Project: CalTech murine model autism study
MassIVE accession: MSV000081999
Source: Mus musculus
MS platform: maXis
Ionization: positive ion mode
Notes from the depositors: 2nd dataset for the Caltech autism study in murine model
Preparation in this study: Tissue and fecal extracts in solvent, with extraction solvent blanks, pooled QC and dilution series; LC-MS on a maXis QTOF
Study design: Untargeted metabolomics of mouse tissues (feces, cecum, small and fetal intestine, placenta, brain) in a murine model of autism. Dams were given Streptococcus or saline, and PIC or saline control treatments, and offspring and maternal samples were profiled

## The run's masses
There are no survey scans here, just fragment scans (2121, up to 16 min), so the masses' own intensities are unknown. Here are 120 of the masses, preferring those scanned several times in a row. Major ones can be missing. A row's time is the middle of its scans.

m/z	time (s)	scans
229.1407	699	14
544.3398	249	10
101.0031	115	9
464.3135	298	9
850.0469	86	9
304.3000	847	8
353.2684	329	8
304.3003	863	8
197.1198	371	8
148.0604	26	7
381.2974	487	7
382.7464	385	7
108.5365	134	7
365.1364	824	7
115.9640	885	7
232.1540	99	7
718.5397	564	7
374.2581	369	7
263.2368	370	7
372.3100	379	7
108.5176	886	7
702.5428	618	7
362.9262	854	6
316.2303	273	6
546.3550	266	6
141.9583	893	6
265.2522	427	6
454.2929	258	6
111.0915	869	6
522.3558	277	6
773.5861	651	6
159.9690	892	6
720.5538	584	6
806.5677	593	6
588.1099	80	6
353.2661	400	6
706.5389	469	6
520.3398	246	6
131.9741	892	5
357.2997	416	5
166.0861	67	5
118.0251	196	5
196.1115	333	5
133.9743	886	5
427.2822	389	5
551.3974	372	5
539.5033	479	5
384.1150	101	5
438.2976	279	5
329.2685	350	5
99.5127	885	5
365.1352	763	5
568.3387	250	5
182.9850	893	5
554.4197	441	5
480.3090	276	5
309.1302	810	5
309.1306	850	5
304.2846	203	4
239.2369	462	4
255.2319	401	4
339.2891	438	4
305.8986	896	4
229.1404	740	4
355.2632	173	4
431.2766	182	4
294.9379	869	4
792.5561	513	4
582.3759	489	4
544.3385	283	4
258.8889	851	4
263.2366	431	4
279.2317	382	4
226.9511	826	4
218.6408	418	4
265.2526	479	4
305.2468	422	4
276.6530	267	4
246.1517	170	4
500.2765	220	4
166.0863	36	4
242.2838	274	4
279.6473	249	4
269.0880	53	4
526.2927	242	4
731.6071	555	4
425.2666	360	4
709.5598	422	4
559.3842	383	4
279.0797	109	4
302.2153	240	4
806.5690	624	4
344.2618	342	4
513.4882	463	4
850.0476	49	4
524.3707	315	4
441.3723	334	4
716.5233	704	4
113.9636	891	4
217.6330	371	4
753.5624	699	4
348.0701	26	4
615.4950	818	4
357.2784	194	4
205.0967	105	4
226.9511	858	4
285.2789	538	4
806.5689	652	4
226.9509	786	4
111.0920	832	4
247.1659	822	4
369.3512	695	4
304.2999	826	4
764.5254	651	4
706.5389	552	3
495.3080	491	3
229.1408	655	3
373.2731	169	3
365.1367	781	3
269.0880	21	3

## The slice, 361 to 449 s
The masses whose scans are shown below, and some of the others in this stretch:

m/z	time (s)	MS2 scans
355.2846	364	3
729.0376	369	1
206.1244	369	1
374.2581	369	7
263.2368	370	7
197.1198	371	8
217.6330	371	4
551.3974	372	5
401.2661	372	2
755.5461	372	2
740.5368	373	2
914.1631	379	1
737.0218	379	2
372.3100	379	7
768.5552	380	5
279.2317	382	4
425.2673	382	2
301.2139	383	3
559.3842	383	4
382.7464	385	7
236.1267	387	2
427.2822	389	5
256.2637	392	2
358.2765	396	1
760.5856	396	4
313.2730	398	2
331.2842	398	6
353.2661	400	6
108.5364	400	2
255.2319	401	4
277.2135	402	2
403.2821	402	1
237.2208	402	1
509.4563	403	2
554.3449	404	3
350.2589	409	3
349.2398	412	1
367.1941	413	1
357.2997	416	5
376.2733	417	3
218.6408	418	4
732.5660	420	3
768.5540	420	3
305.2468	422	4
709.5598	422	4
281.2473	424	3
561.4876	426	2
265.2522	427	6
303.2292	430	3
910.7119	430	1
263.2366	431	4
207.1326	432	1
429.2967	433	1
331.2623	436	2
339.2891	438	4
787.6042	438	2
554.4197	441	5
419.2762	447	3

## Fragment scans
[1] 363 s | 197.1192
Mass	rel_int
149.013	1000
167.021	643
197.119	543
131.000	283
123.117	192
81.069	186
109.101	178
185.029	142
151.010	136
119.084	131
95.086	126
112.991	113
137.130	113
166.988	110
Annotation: Fragments with one fitting formula: 123.117 C9H15+, 95.086 C7H11+. No confident formula. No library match.

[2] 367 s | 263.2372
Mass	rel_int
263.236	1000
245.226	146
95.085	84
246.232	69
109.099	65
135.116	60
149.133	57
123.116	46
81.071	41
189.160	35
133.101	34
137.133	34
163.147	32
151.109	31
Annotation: Composition C18H31O+; not identified further. This scan alone may not settle the call.
Fragment ions: m/z 81.071 C6H9+; m/z 95.085 C7H11+; m/z 123.116 C9H15+; m/z 133.101 C10H13+; m/z 135.116 C10H15+; m/z 137.133 C10H17+; m/z 149.133 C11H17+; m/z 163.147 C12H19+; m/z 245.226 C18H29+ (loss of H2O); m/z 263.236 C18H31O+ precursor

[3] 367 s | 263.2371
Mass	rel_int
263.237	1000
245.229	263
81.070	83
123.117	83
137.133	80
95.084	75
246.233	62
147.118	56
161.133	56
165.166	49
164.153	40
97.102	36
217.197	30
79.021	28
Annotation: Composition C18H31O+; not identified further. Possibly formed in the source.

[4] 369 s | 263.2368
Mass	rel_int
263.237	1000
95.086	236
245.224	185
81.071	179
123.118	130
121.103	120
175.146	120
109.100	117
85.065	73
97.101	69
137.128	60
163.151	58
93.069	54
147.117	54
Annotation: Composition C18H31O+; not identified further. Possibly formed in the source.

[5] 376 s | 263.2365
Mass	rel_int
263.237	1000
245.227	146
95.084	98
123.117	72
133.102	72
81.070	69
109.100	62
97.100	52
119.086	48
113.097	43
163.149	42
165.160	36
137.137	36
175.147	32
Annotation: Composition C18H31O+; not identified further.
Fragment ions: m/z 81.070 C6H9+; m/z 97.100 C7H13+; m/z 109.100 C8H13+; m/z 113.097 C7H13O+; m/z 119.086 C9H11+; m/z 123.117 C9H15+; m/z 133.102 C10H13+; m/z 163.149 C12H19+; m/z 245.227 C18H29+ (loss of H2O); m/z 263.237 C18H31O+ precursor

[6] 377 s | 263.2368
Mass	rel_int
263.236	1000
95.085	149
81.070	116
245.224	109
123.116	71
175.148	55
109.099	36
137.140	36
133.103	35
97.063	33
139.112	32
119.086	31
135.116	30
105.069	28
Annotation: Composition C18H31O+; not identified further.
Fragment ions: m/z 81.070 C6H9+; m/z 95.085 C7H11+; m/z 105.069 C8H9+; m/z 119.086 C9H11+; m/z 123.116 C9H15+; m/z 135.116 C10H15+; m/z 139.112 C9H15O+; m/z 175.148 C13H19+ (loss of C5H12O); m/z 263.236 C18H31O+ precursor

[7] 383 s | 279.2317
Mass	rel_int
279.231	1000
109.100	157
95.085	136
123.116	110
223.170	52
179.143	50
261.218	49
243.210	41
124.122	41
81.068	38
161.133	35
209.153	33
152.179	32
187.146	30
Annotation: Composition C18H31O2+; not identified further.
Fragment ions: m/z 95.085 C7H11+; m/z 109.100 C8H13+; m/z 123.116 C9H15+; m/z 161.133 C12H17+; m/z 179.143 C12H19O+; m/z 209.153 C13H21O2+ (loss of C5H10); m/z 223.170 C14H23O2+ (loss of C4H8); m/z 243.210 C18H27+ (loss of 2 H2O); m/z 279.231 C18H31O2+ precursor

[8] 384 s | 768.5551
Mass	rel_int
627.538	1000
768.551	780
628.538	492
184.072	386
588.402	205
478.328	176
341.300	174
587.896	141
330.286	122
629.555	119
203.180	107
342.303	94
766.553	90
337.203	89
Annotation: Composition C43H79NO8P+; not identified further. Likely class: Glycerophospholipids.
Fragment ions: m/z 184.072 C5H15NO4P+; m/z 203.180 C15H23+; m/z 337.203 C19H29O5+; m/z 342.303 C20H40NO3+; m/z 478.328 C24H49NO6P+; m/z 588.402 C31H59NO7P+; m/z 627.538 C41H71O4+; m/z 628.538 C37H75NO4P+; m/z 629.555 C41H73O4+; m/z 768.551 C43H79NO8P+ precursor

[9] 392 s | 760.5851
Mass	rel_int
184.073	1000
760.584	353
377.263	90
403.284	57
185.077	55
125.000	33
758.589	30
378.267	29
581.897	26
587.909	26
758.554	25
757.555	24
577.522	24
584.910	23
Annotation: [M+H]+ of PC 34:1, C42H82NO8P (rule-based lipid annotation). Sum composition; the individual chains are not resolved.
Fragment ions: m/z 184.073 C5H15NO4P+; m/z 403.284 C25H39O4+; m/z 760.584 C42H83NO8P+ precursor

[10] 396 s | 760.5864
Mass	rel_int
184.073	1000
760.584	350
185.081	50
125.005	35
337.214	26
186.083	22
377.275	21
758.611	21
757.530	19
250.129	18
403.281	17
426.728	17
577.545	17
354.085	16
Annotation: [M+H]+ of PC 34:1, C42H82NO8P (rule-based lipid annotation). Only the total of carbons and double bonds is known.
Fragment ions: m/z 184.073 C5H15NO4P+; m/z 185.081 C9H13O4+; m/z 760.584 C42H83NO8P+ precursor

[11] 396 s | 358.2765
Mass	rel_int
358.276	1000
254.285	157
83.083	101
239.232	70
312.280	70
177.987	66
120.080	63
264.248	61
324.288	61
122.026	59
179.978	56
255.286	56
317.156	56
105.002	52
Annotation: Losses from the precursor: H2S to 324.288. No confident formula. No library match.

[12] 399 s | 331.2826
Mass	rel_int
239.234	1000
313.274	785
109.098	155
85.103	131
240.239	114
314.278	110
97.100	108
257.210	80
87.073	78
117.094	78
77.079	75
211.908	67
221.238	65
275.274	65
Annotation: Composition C19H39O4+; not identified further. Some main peaks are unassigned, so the spectrum may be mixed.

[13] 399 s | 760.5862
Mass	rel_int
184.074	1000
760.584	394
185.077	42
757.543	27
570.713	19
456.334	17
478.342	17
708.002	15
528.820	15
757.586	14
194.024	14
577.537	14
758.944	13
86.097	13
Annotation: phosphatidylcholine; PC 34:1; C42H82NO8P; [M+H]+. Only the total of carbons and double bonds is known.
Fragment ions: m/z 184.074 C5H15NO4P+; m/z 760.584 C42H83NO8P+ precursor

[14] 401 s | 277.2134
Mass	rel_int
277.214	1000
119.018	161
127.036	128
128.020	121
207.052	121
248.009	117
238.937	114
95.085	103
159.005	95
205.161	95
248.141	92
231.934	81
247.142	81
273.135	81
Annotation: Best ion formula, uncertain: C18H29O2+. This scan alone may not settle the call.

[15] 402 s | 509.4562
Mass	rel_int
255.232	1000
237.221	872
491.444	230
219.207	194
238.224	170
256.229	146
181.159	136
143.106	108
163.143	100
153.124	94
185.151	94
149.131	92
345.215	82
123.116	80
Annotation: Composition C32H61O4+; not identified further.
Fragment ions: m/z 123.116 C9H15+; m/z 143.106 C8H15O2+; m/z 149.131 C11H17+; m/z 181.159 C12H21O+; m/z 237.221 C16H29O+; m/z 255.232 C16H31O2+; m/z 491.444 C32H59O3+ (loss of H2O)

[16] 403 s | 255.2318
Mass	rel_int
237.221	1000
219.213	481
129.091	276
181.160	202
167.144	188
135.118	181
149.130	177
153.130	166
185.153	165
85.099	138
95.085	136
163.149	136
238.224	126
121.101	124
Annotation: Composition C16H31O2+; not identified further.
Fragment ions: m/z 95.085 C7H11+; m/z 121.101 C9H13+; m/z 129.091 C7H13O2+; m/z 135.118 C10H15+; m/z 167.144 C11H19O+ (loss of C5H12O); m/z 181.160 C12H21O+ (loss of C4H10O); m/z 185.153 C11H21O2+ (loss of C5H10); m/z 237.221 C16H29O+ (loss of H2O)

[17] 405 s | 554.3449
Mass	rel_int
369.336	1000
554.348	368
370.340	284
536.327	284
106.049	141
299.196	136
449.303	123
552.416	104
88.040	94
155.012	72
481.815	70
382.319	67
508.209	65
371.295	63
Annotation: Composition C26H53NO9P+; not identified further.
Fragment ions: m/z 88.040 C3H6NO2+; m/z 299.196 C13H32O5P+; m/z 369.336 C23H45O3+; m/z 371.295 C25H39O2+; m/z 449.303 C23H46O6P+; m/z 554.348 C26H53NO9P+ precursor

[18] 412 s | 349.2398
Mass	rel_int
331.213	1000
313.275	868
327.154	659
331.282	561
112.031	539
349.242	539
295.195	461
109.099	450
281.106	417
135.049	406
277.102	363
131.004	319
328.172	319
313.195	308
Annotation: No confident formula. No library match.

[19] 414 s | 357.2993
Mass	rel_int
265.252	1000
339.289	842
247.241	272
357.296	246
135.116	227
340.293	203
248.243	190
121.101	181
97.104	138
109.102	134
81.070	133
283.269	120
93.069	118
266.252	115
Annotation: Tentative: MG 18:1 (C21H40O4, [M+H]+). Double-bond position and branching are not determined.
Fragment ions: m/z 81.070 C6H9+; m/z 93.069 C7H9+; m/z 109.102 C8H13+; m/z 121.101 C9H13+; m/z 135.116 C10H15+; m/z 247.241 C18H31+; m/z 265.252 C18H33O+ (loss of C3H8O3); m/z 339.289 C21H39O3+ (loss of H2O); m/z 357.296 C21H41O4+ precursor

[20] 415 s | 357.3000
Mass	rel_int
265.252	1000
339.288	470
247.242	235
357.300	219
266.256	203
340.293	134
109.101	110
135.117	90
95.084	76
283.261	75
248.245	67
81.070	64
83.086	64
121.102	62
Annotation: [M+H]+ of C21H40O4. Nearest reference: MG 18:1; the fit is partial. Double-bond position and branching are not determined.
Fragment ions: m/z 81.070 C6H9+; m/z 83.086 C6H11+; m/z 95.084 C7H11+; m/z 109.101 C8H13+; m/z 121.102 C9H13+; m/z 135.117 C10H15+; m/z 247.242 C18H31+; m/z 265.252 C18H33O+ (loss of C3H8O3); m/z 339.288 C21H39O3+ (loss of H2O); m/z 357.300 C21H41O4+ precursor

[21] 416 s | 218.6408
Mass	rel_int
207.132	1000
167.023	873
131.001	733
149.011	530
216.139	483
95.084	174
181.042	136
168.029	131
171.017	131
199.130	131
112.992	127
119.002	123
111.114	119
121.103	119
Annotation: No confident formula. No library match.

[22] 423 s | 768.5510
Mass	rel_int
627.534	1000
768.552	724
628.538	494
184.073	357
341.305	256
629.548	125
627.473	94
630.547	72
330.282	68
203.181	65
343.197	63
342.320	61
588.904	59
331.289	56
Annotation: Composition C43H79NO8P+; not identified further.
Fragment ions: m/z 184.073 C5H15NO4P+; m/z 203.181 C15H23+; m/z 341.305 C21H41O3+; m/z 627.473 C36H68O6P+; m/z 627.534 C41H71O4+; m/z 629.548 C41H73O4+; m/z 630.547 C40H72NO4+; m/z 768.552 C43H79NO8P+ precursor

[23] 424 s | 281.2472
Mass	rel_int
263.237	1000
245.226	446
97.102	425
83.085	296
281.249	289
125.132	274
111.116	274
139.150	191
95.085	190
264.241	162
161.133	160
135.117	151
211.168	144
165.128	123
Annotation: Composition C18H33O2+; not identified further.
Fragment ions: m/z 83.085 C6H11+; m/z 95.085 C7H11+; m/z 97.102 C7H13+; m/z 111.116 C8H15+; m/z 125.132 C9H17+; m/z 135.117 C10H15+; m/z 165.128 C11H17O+; m/z 211.168 C13H23O2+ (loss of C5H10); m/z 245.226 C18H29+ (loss of 2 H2O); m/z 263.237 C18H31O+ (loss of H2O); m/z 281.249 C18H33O2+ precursor

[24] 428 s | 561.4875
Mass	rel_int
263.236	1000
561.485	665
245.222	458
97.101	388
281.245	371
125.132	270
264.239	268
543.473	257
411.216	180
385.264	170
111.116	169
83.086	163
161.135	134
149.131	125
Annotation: Composition C36H65O4+; not identified further.
Fragment ions: m/z 83.086 C6H11+; m/z 97.101 C7H13+; m/z 111.116 C8H15+; m/z 125.132 C9H17+; m/z 149.131 C11H17+; m/z 263.236 C18H31O+; m/z 281.245 C18H33O2+; m/z 543.473 C36H63O3+ (loss of H2O); m/z 561.485 C36H65O4+ precursor

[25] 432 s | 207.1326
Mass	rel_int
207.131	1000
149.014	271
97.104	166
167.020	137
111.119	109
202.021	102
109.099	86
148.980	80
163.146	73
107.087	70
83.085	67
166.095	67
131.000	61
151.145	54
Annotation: No confident formula. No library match.

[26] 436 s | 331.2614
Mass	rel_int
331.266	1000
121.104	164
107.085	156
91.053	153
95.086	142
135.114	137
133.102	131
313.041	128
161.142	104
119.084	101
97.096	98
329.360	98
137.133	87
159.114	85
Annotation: Composition C22H35O2+; not identified further. This scan alone may not settle the call.

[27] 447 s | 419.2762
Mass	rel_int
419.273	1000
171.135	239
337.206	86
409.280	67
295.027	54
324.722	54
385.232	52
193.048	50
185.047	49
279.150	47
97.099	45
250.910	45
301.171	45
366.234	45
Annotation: Composition C23H40NaO5+; not identified further. Another ion of the same compound would help confirm this.

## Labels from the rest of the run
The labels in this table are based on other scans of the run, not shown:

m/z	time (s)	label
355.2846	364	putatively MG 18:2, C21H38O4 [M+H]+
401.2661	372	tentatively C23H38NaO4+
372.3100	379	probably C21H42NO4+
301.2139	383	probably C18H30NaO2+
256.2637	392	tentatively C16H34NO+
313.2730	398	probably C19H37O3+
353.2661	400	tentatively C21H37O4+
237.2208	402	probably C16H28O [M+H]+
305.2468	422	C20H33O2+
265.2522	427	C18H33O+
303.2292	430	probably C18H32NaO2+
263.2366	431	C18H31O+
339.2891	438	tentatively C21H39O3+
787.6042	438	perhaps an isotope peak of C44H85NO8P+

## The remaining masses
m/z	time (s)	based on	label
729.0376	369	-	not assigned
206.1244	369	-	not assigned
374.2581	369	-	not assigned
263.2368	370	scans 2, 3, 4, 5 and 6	probably C18H31O+
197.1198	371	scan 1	not assigned
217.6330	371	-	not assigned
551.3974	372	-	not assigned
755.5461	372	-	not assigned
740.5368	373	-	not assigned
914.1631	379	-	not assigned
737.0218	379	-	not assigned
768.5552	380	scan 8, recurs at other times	C43H79NO8P+ (perhaps background, or a peak's tail)
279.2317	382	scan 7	C18H31O2+
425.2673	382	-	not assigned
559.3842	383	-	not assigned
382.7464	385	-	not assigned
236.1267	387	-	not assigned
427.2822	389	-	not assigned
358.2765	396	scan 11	not assigned
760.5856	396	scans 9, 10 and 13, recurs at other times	PC 34:1, C42H82NO8P [M+H]+ (perhaps background, or a peak's tail)
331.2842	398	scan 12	probably C19H39O4+ (the spectrum may be mixed)
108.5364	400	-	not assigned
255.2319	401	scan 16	C16H31O2+
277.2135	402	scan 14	tentatively C18H29O2+
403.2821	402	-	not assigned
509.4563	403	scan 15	C32H61O4+
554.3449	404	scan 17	C26H53NO9P+
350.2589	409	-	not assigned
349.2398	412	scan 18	not assigned
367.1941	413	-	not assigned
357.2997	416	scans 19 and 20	tentatively MG 18:1 or an isomer, C21H40O4 [M+H]+
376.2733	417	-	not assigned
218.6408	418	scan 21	not assigned
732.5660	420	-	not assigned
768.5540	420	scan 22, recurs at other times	C43H79NO8P+ (perhaps background, or a peak's tail)
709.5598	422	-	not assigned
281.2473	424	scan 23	C18H33O2+
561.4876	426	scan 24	C36H65O4+
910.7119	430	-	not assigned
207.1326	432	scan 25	not assigned
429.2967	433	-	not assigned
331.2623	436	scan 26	probably C22H35O2+
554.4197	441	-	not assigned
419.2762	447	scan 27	probably C23H40NaO5+